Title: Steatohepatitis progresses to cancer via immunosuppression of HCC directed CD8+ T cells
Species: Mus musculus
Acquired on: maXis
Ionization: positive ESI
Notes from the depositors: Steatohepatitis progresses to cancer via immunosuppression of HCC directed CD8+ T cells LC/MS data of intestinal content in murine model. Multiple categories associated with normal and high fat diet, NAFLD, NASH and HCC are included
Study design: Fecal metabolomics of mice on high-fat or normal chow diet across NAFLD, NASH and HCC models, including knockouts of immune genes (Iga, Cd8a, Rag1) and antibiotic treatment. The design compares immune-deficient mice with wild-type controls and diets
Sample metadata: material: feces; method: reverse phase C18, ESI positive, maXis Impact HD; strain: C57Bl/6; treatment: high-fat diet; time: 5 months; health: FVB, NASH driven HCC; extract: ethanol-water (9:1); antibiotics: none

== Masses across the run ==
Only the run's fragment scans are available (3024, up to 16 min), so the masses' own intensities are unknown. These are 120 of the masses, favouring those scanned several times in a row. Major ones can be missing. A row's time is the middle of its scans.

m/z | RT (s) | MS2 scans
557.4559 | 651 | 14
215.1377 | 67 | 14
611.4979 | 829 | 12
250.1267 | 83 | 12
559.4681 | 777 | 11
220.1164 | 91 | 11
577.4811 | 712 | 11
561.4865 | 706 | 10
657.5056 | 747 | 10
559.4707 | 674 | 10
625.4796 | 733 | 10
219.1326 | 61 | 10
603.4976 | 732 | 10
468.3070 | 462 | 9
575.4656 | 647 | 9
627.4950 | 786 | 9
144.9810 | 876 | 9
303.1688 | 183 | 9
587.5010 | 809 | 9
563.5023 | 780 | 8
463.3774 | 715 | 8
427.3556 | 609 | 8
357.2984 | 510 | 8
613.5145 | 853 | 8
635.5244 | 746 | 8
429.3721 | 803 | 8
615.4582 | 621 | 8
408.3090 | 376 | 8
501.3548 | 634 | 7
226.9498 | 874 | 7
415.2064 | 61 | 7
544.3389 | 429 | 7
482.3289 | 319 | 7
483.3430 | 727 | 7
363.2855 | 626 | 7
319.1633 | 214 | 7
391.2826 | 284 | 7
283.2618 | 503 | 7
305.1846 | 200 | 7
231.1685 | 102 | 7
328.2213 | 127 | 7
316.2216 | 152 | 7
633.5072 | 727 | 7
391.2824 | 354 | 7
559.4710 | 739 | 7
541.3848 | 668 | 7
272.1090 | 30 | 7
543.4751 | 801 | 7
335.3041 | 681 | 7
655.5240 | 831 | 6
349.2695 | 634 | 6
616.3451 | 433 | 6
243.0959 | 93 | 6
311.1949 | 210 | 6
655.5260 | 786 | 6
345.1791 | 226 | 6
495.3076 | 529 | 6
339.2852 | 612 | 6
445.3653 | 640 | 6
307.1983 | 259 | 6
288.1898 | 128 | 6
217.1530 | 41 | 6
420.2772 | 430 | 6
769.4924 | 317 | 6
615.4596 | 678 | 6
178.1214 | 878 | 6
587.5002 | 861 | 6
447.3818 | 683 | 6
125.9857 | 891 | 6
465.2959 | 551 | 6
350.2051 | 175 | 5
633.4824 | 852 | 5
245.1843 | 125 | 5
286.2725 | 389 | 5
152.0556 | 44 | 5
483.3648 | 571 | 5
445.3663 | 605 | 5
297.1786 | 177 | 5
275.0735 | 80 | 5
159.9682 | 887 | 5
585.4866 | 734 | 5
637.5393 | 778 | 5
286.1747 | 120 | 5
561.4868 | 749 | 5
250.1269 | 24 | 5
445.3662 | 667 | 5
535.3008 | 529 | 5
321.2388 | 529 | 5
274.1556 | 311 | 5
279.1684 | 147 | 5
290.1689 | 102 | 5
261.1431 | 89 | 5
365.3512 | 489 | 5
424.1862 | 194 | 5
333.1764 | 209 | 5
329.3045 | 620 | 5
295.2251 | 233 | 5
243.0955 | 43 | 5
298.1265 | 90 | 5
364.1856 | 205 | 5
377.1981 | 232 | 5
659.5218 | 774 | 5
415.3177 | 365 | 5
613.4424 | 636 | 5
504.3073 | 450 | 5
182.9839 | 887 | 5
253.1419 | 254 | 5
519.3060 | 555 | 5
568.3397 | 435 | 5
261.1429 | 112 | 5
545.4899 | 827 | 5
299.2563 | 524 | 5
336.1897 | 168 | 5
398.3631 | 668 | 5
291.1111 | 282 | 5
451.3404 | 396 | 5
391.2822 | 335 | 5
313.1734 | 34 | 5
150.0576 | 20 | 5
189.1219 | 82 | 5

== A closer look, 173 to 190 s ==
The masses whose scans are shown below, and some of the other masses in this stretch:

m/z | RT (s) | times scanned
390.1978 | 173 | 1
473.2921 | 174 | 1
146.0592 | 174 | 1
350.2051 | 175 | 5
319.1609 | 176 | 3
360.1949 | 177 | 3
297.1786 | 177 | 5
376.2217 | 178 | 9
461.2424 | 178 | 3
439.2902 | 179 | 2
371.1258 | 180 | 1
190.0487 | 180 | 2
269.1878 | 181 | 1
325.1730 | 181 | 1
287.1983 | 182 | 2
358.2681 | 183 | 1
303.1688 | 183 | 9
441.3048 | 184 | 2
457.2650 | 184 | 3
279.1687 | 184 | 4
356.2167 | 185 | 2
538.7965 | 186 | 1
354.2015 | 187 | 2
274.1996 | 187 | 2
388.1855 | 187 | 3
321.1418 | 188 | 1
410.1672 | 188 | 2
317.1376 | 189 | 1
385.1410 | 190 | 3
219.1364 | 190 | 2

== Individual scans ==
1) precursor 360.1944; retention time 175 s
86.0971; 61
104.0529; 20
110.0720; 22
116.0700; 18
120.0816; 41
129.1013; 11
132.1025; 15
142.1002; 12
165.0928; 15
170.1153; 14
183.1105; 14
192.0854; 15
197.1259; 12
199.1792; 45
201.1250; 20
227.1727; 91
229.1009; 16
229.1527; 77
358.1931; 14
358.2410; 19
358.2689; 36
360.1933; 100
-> Ion formula probably C16H30N3O4S+. A better scan would help confirm this. Confidence 0.72.
Possible structures for C16H29N3O4S [M+H]+ (probability):
- 0.24 Met-Pro-Ile, CCC(C)C(NC(=O)C1CCCN1C(=O)C(N)CCSC)C(=O)O
- 0.05 Met-Pro-Leu, CSCCC(N)C(=O)N1CCCC1C(=O)NC(CC(C)C)C(=O)O
- 0.71 none of these

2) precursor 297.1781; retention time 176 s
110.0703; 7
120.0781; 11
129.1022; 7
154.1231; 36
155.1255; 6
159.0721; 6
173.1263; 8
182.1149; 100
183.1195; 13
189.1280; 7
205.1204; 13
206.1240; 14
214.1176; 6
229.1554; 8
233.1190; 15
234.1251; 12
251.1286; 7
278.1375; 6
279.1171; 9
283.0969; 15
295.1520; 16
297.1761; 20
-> Ion formula probably C15H25N2O4+. A better scan would help confirm this. Much of the strong signal is not assigned to this ion.

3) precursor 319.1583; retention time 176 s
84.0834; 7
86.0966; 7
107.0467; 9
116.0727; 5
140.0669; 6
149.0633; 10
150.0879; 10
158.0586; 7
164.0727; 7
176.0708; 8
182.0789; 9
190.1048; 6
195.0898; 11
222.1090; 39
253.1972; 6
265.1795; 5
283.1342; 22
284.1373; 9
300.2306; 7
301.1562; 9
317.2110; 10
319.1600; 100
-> Fragments with one fitting formula: 86.0966 C5H12N+.

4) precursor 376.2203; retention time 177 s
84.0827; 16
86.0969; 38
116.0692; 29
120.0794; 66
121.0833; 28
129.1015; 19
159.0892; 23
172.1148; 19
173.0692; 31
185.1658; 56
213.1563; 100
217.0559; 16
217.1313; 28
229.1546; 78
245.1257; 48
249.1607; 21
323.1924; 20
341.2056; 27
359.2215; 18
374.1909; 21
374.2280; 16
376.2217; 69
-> Likely formula C20H29N3O4 ([M+H]+, ion C20H30N3O4+). A better scan would help confirm this. Confidence 0.77.
Possible structures for C20H29N3O4 [M+H]+ (probability):
- 0.24 Phe-Pro-Ile, CCC(C)C(NC(=O)C1CCCN1C(=O)C(N)Cc1ccccc1)C(=O)O
- 0.08 CC(C)C(NC(=O)C1CCN(C(=O)C(N)Cc2ccccc2)CC1)C(=O)O
- 0.68 none of these

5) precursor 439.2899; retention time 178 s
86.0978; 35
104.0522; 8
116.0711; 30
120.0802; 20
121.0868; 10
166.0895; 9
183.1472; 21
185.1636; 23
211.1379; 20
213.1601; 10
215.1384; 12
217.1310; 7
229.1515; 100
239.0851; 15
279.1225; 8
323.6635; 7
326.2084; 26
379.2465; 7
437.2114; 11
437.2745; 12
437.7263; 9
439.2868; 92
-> Fragment formulas: 239.0851 C19H11+, 211.1379 C6H19N4O4+, 185.1636 C10H21N2O+, 183.1472 C10H19N2O+, 120.0802 C8H10N+, 116.0711 C5H10NO2+. Ion formula probably C22H39N4O5+. Confidence 0.58.

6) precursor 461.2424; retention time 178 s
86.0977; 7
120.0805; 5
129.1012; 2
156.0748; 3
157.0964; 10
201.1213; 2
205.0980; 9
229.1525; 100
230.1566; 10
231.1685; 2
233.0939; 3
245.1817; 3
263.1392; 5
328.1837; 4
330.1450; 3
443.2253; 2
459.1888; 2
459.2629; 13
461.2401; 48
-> Fragments: 229.1525 C11H21N2O3+, 157.0964 C7H13N2O2+, 120.0805 C8H10N+. Likely formula C20H36N4O6S ([M+H]+, ion C20H37N4O6S+). Confidence 0.93. Likely class: Carboxylic acids and derivatives.
Possible structures for C20H36N4O6S [M+H]+ (probability):
- 0.13 CCC(C)C(NC(=O)C1CCCN1C(=O)C(CCSC)NC(=O)C(N)C(C)O)C(=O)O (in silico)
- 0.06 CSCCC(NC(=O)C(N)C(C)O)C(=O)N1CCCC1C(=O)NC(CC(C)C)C(=O)O (in silico)
- 0.81 none of these

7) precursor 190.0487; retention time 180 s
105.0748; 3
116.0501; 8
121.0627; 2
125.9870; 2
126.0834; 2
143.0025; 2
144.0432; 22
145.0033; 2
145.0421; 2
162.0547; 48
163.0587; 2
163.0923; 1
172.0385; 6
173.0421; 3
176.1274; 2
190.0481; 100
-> Losses from the precursor: H2O to 172.0385, CO to 162.0547, CH2O2 to 144.0432. [M+H]+ of C10H7NO3, probably Kynurenic acid, O=C(O)c1cc(=O)c2ccccc2[nH]1. Confidence 0.77.
Possible structures for C10H7NO3 [M+H]+ (probability):
- 0.77 Kynurenic acid, O=C(O)c1cc(=O)c2ccccc2[nH]1
- 0.05 8-hydroxy-2-quinolinecarboxylic acid, O=C(O)c1ccc2cccc(O)c2n1
- 0.18 none of these

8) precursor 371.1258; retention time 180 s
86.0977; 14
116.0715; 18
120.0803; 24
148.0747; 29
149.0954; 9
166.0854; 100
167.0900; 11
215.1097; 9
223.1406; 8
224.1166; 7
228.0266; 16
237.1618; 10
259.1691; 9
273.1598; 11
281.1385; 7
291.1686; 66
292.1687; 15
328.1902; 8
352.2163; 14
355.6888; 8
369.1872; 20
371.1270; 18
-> Losses from the precursor: SO3 to 291.1686. Fragments with one fitting formula: 120.0803 C8H10N+, 116.0715 C5H10NO2+.

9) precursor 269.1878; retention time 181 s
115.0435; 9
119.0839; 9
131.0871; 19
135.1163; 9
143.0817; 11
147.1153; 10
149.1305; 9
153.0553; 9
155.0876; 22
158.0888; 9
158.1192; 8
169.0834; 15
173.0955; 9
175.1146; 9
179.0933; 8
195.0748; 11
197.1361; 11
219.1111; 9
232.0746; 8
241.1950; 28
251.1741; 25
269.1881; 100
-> Ion formula probably C19H25O+. A better scan would help confirm this.

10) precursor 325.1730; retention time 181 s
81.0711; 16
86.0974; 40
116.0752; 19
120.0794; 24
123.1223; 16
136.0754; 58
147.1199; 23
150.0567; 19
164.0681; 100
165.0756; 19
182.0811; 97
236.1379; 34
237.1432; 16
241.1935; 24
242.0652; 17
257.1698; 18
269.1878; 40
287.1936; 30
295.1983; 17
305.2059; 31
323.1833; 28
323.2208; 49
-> Ion formula probably C16H25N2O5+. This ion alone may not settle the call.

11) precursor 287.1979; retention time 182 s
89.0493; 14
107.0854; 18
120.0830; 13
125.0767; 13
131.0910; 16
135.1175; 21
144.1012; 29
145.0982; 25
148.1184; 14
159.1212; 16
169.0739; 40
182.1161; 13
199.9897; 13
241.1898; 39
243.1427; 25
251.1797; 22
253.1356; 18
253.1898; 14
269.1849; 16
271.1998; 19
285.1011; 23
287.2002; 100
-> Ion formula probably C19H27O2+. A better scan would help confirm this. Much of the strong signal is not assigned to this ion.

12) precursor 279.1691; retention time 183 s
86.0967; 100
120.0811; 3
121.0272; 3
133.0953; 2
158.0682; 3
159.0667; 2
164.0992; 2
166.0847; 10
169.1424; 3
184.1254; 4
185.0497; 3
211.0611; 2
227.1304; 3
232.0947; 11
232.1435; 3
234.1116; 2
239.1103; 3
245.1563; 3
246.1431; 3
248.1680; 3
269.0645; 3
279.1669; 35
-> Assigned ions: 166.0847 C9H12NO2+, 86.0967 C5H12N+. Likely formula C15H22N2O3 ([M+H]+, ion C15H23N2O3+). Confidence 0.95.
Possible structures for C15H22N2O3 [M+H]+ (probability):
- 0.15 H-Ile-Phe, CCC(C)C(N)C(=O)NC(Cc1ccccc1)C(=O)O
- 0.10 H-Leu-Phe-OH, CC(C)CC(N)C(=O)NC(Cc1ccccc1)C(=O)O
- 0.03 tolycaine, CCN(CC)CC(=O)Nc1c(C)cccc1C(=O)OC
- 0.72 none of these

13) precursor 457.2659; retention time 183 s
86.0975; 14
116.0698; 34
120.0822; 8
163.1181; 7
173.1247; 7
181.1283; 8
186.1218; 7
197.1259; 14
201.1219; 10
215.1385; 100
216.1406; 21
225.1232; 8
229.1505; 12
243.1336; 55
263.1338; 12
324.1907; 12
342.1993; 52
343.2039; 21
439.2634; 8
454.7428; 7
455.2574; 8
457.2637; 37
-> Fragment formulas: 342.1993 C16H28N3O5+, 243.1336 C11H19N2O4+, 215.1385 C10H19N2O3+, 197.1259 C10H17N2O2+, 116.0698 C5H10NO2+, 86.0975 C5H12N+. Likely formula C21H36N4O7 ([M+H]+, ion C21H37N4O7+). Confidence 0.93. Likely class: Carboxylic acids and derivatives.
Possible structures for C21H36N4O7 [M+H]+ (probability):
- 0.07 CC(C)CC(NC(=O)C(N)CCC(=O)O)C(=O)NC(C(=O)N1CCCC1C(=O)O)C(C)C (in silico)
- 0.06 CCC(C)C(NC(=O)C(N)CCC(=O)O)C(=O)NC(C(=O)N1CCCC1C(=O)O)C(C)C (in silico)
- 0.87 none of these

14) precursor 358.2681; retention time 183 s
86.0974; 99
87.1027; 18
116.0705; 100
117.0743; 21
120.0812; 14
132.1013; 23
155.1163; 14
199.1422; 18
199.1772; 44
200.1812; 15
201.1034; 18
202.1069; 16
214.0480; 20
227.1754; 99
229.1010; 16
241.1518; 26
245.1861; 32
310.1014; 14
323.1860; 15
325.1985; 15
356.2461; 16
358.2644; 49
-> Likely formula C18H35N3O4 ([M+H]+, ion C18H36N3O4+). A better scan would help confirm this. Confidence 0.92.

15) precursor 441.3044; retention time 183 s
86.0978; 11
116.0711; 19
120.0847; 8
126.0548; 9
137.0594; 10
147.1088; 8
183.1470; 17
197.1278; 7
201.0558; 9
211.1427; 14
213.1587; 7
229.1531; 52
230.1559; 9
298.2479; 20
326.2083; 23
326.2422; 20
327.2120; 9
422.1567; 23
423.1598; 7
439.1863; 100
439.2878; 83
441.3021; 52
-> Ion formula C22H41N4O5+; adduct and structure open. A better scan would help confirm this.

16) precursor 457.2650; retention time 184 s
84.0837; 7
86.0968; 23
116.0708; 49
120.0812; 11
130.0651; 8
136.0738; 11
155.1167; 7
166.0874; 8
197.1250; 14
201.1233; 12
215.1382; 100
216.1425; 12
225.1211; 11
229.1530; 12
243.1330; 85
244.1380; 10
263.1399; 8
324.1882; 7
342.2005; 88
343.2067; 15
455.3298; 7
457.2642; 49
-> Peaks explained: 342.2005 C16H28N3O5+, 243.1330 C11H19N2O4+, 215.1382 C10H19N2O3+, 197.1250 C5H17N4O4+, 116.0708 C5H10NO2+, 86.0968 C5H12N+. Likely formula C21H36N4O7 ([M+H]+, ion C21H37N4O7+). Confidence 0.95.
Possible structures for C21H36N4O7 [M+H]+ (probability):
- 0.07 CC(C)CC(NC(=O)C(N)CCC(=O)O)C(=O)NC(C(=O)N1CCCC1C(=O)O)C(C)C (in silico)
- 0.06 CCC(C)C(NC(=O)C(N)CCC(=O)O)C(=O)NC(C(=O)N1CCCC1C(=O)O)C(C)C (in silico)
- 0.87 none of these

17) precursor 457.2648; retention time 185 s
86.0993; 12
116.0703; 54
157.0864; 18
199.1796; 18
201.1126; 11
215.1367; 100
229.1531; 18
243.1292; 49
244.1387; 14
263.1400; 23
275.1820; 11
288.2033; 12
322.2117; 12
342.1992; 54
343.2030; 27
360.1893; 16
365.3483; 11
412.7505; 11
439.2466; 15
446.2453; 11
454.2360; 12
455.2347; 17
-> Ion formula probably C21H37N4O7+. A better scan would help confirm this. Confidence 0.79.

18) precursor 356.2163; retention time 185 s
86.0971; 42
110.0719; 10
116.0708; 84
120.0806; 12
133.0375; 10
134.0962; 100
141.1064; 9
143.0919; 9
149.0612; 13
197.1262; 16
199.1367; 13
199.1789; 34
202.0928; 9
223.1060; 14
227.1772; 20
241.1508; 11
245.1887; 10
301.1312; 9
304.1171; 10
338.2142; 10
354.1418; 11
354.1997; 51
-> Peaks explained: 134.0962 C9H12N+, 116.0708 C5H10NO2+, 86.0971 C5H12N+. Ion formula probably C17H30N3O5+. Confidence 0.80.

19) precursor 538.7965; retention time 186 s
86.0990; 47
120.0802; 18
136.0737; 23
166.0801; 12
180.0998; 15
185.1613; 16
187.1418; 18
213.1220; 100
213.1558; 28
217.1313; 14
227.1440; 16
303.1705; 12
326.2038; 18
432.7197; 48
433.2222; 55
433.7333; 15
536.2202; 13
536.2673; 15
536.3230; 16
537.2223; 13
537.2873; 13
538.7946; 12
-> Fragments with one fitting formula: 120.0802 C8H10N+.

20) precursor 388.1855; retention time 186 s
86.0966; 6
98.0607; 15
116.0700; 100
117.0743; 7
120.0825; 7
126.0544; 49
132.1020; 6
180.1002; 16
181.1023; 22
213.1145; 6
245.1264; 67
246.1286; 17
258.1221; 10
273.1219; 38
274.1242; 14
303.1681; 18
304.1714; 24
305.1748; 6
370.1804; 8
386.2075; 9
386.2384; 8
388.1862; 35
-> Peaks explained: 273.1219 C15H17N2O3+, 245.1264 C14H17N2O2+, 126.0544 C6H8NO2+, 116.0700 C5H10NO2+. Likely formula C20H25N3O5 ([M+H]+, ion C20H26N3O5+). Confidence 0.96.
Possible structures for C20H25N3O5 [M+H]+ (probability):
- 0.20 O=CN1CCCC1C(=O)NC(Cc1ccccc1)C(=O)N1CCCC1C(=O)O (in silico)
- 0.80 none of these

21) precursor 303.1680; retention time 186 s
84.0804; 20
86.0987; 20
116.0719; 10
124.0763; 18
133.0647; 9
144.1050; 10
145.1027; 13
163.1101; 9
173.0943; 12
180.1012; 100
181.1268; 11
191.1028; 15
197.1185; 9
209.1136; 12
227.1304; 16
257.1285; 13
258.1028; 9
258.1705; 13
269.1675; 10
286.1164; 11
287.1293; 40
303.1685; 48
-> Likely formula C17H22N2O3 ([M+H]+, ion C17H23N2O3+). A better scan would help confirm this. Confidence 0.75.

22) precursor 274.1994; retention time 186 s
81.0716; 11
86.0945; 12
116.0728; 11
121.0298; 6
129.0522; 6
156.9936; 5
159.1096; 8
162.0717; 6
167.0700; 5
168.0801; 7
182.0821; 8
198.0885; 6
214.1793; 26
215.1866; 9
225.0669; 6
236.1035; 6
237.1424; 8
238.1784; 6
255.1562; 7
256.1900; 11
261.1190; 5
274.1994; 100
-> Losses from the precursor: H2O to 256.1900, 2 H2O to 238.1784, C2H4O2 to 214.1793. Peaks explained: 256.1900 C14H26NO3+, 238.1784 C14H24NO2+, 214.1793 C12H24NO2+. Ion formula probably C14H28NO4+.

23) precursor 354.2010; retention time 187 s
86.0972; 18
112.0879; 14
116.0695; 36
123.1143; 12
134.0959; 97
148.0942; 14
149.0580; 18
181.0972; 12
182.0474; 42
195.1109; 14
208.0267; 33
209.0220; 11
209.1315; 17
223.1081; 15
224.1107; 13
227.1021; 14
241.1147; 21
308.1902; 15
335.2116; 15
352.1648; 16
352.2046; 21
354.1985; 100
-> Likely formula C17H27N3O5 ([M+H]+, ion C17H28N3O5+). A better scan would help confirm this. Confidence 0.91.
Possible structures for C17H27N3O5 [M+H]+ (probability):
- 0.11 CCC(C)C(NC(=O)C1CCCN1C=O)C(=O)N1CCCC1C(=O)O (in silico)
- 0.06 CC(C)CC(NC(=O)C1CCCN1C=O)C(=O)N1CCCC1C(=O)O (in silico)
- 0.83 none of these

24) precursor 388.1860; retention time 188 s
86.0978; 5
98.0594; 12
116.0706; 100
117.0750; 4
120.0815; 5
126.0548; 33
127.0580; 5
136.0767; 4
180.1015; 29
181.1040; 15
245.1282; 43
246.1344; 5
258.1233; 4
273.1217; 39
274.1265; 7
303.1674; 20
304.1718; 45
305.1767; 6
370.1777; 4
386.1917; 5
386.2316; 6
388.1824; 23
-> Fragment formulas: 273.1217 C15H17N2O3+, 245.1282 C14H17N2O2+, 116.0706 C5H10NO2+. Likely formula C20H25N3O5 ([M+H]+, ion C20H26N3O5+). Confidence 0.97.
Possible structures for C20H25N3O5 [M+H]+ (probability):
- 0.20 O=CN1CCCC1C(=O)NC(Cc1ccccc1)C(=O)N1CCCC1C(=O)O (in silico)
- 0.80 none of these

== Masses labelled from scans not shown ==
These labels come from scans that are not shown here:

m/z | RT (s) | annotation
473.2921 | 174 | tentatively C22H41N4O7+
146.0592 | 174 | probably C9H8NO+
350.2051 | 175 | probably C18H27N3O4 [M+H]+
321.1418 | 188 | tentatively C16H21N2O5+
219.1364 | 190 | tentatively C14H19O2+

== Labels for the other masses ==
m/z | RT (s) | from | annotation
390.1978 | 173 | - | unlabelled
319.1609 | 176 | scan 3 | unlabelled
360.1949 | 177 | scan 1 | tentatively C16H30N3O4S+
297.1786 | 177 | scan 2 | tentatively C15H25N2O4+ (the spectrum may be mixed)
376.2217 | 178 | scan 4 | probably C20H29N3O4 [M+H]+
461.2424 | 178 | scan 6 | probably C20H36N4O6S [M+H]+
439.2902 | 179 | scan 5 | tentatively C22H39N4O5+
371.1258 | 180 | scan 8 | unlabelled
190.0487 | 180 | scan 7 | likely Kynurenic acid, C10H7NO3 [M+H]+
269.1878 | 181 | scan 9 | tentatively C19H25O+
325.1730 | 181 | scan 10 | tentatively C16H25N2O5+
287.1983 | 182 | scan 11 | tentatively C19H27O2+ (the spectrum may be mixed)
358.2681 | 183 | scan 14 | probably C18H35N3O4 [M+H]+
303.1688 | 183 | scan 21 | probably C17H22N2O3 [M+H]+
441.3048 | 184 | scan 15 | probably C22H41N4O5+
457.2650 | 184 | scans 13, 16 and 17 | probably C21H36N4O7 [M+H]+
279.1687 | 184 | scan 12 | probably C15H22N2O3 [M+H]+
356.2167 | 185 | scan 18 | tentatively C17H30N3O5+
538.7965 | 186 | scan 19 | unlabelled
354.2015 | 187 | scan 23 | probably C17H27N3O5 [M+H]+
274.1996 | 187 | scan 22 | tentatively C14H28NO4+
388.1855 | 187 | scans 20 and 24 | probably C20H25N3O5 [M+H]+
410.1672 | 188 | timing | probably [M+Na]+ of the molecule that gives 388.1855 (C20H25N3O5)
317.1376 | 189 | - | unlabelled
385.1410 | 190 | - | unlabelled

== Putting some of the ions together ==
- At 187 s, 2 masses probably come from one molecule, C20H25N3O5: 388.1855 [M+H]+ and 410.1672 [M+Na]+.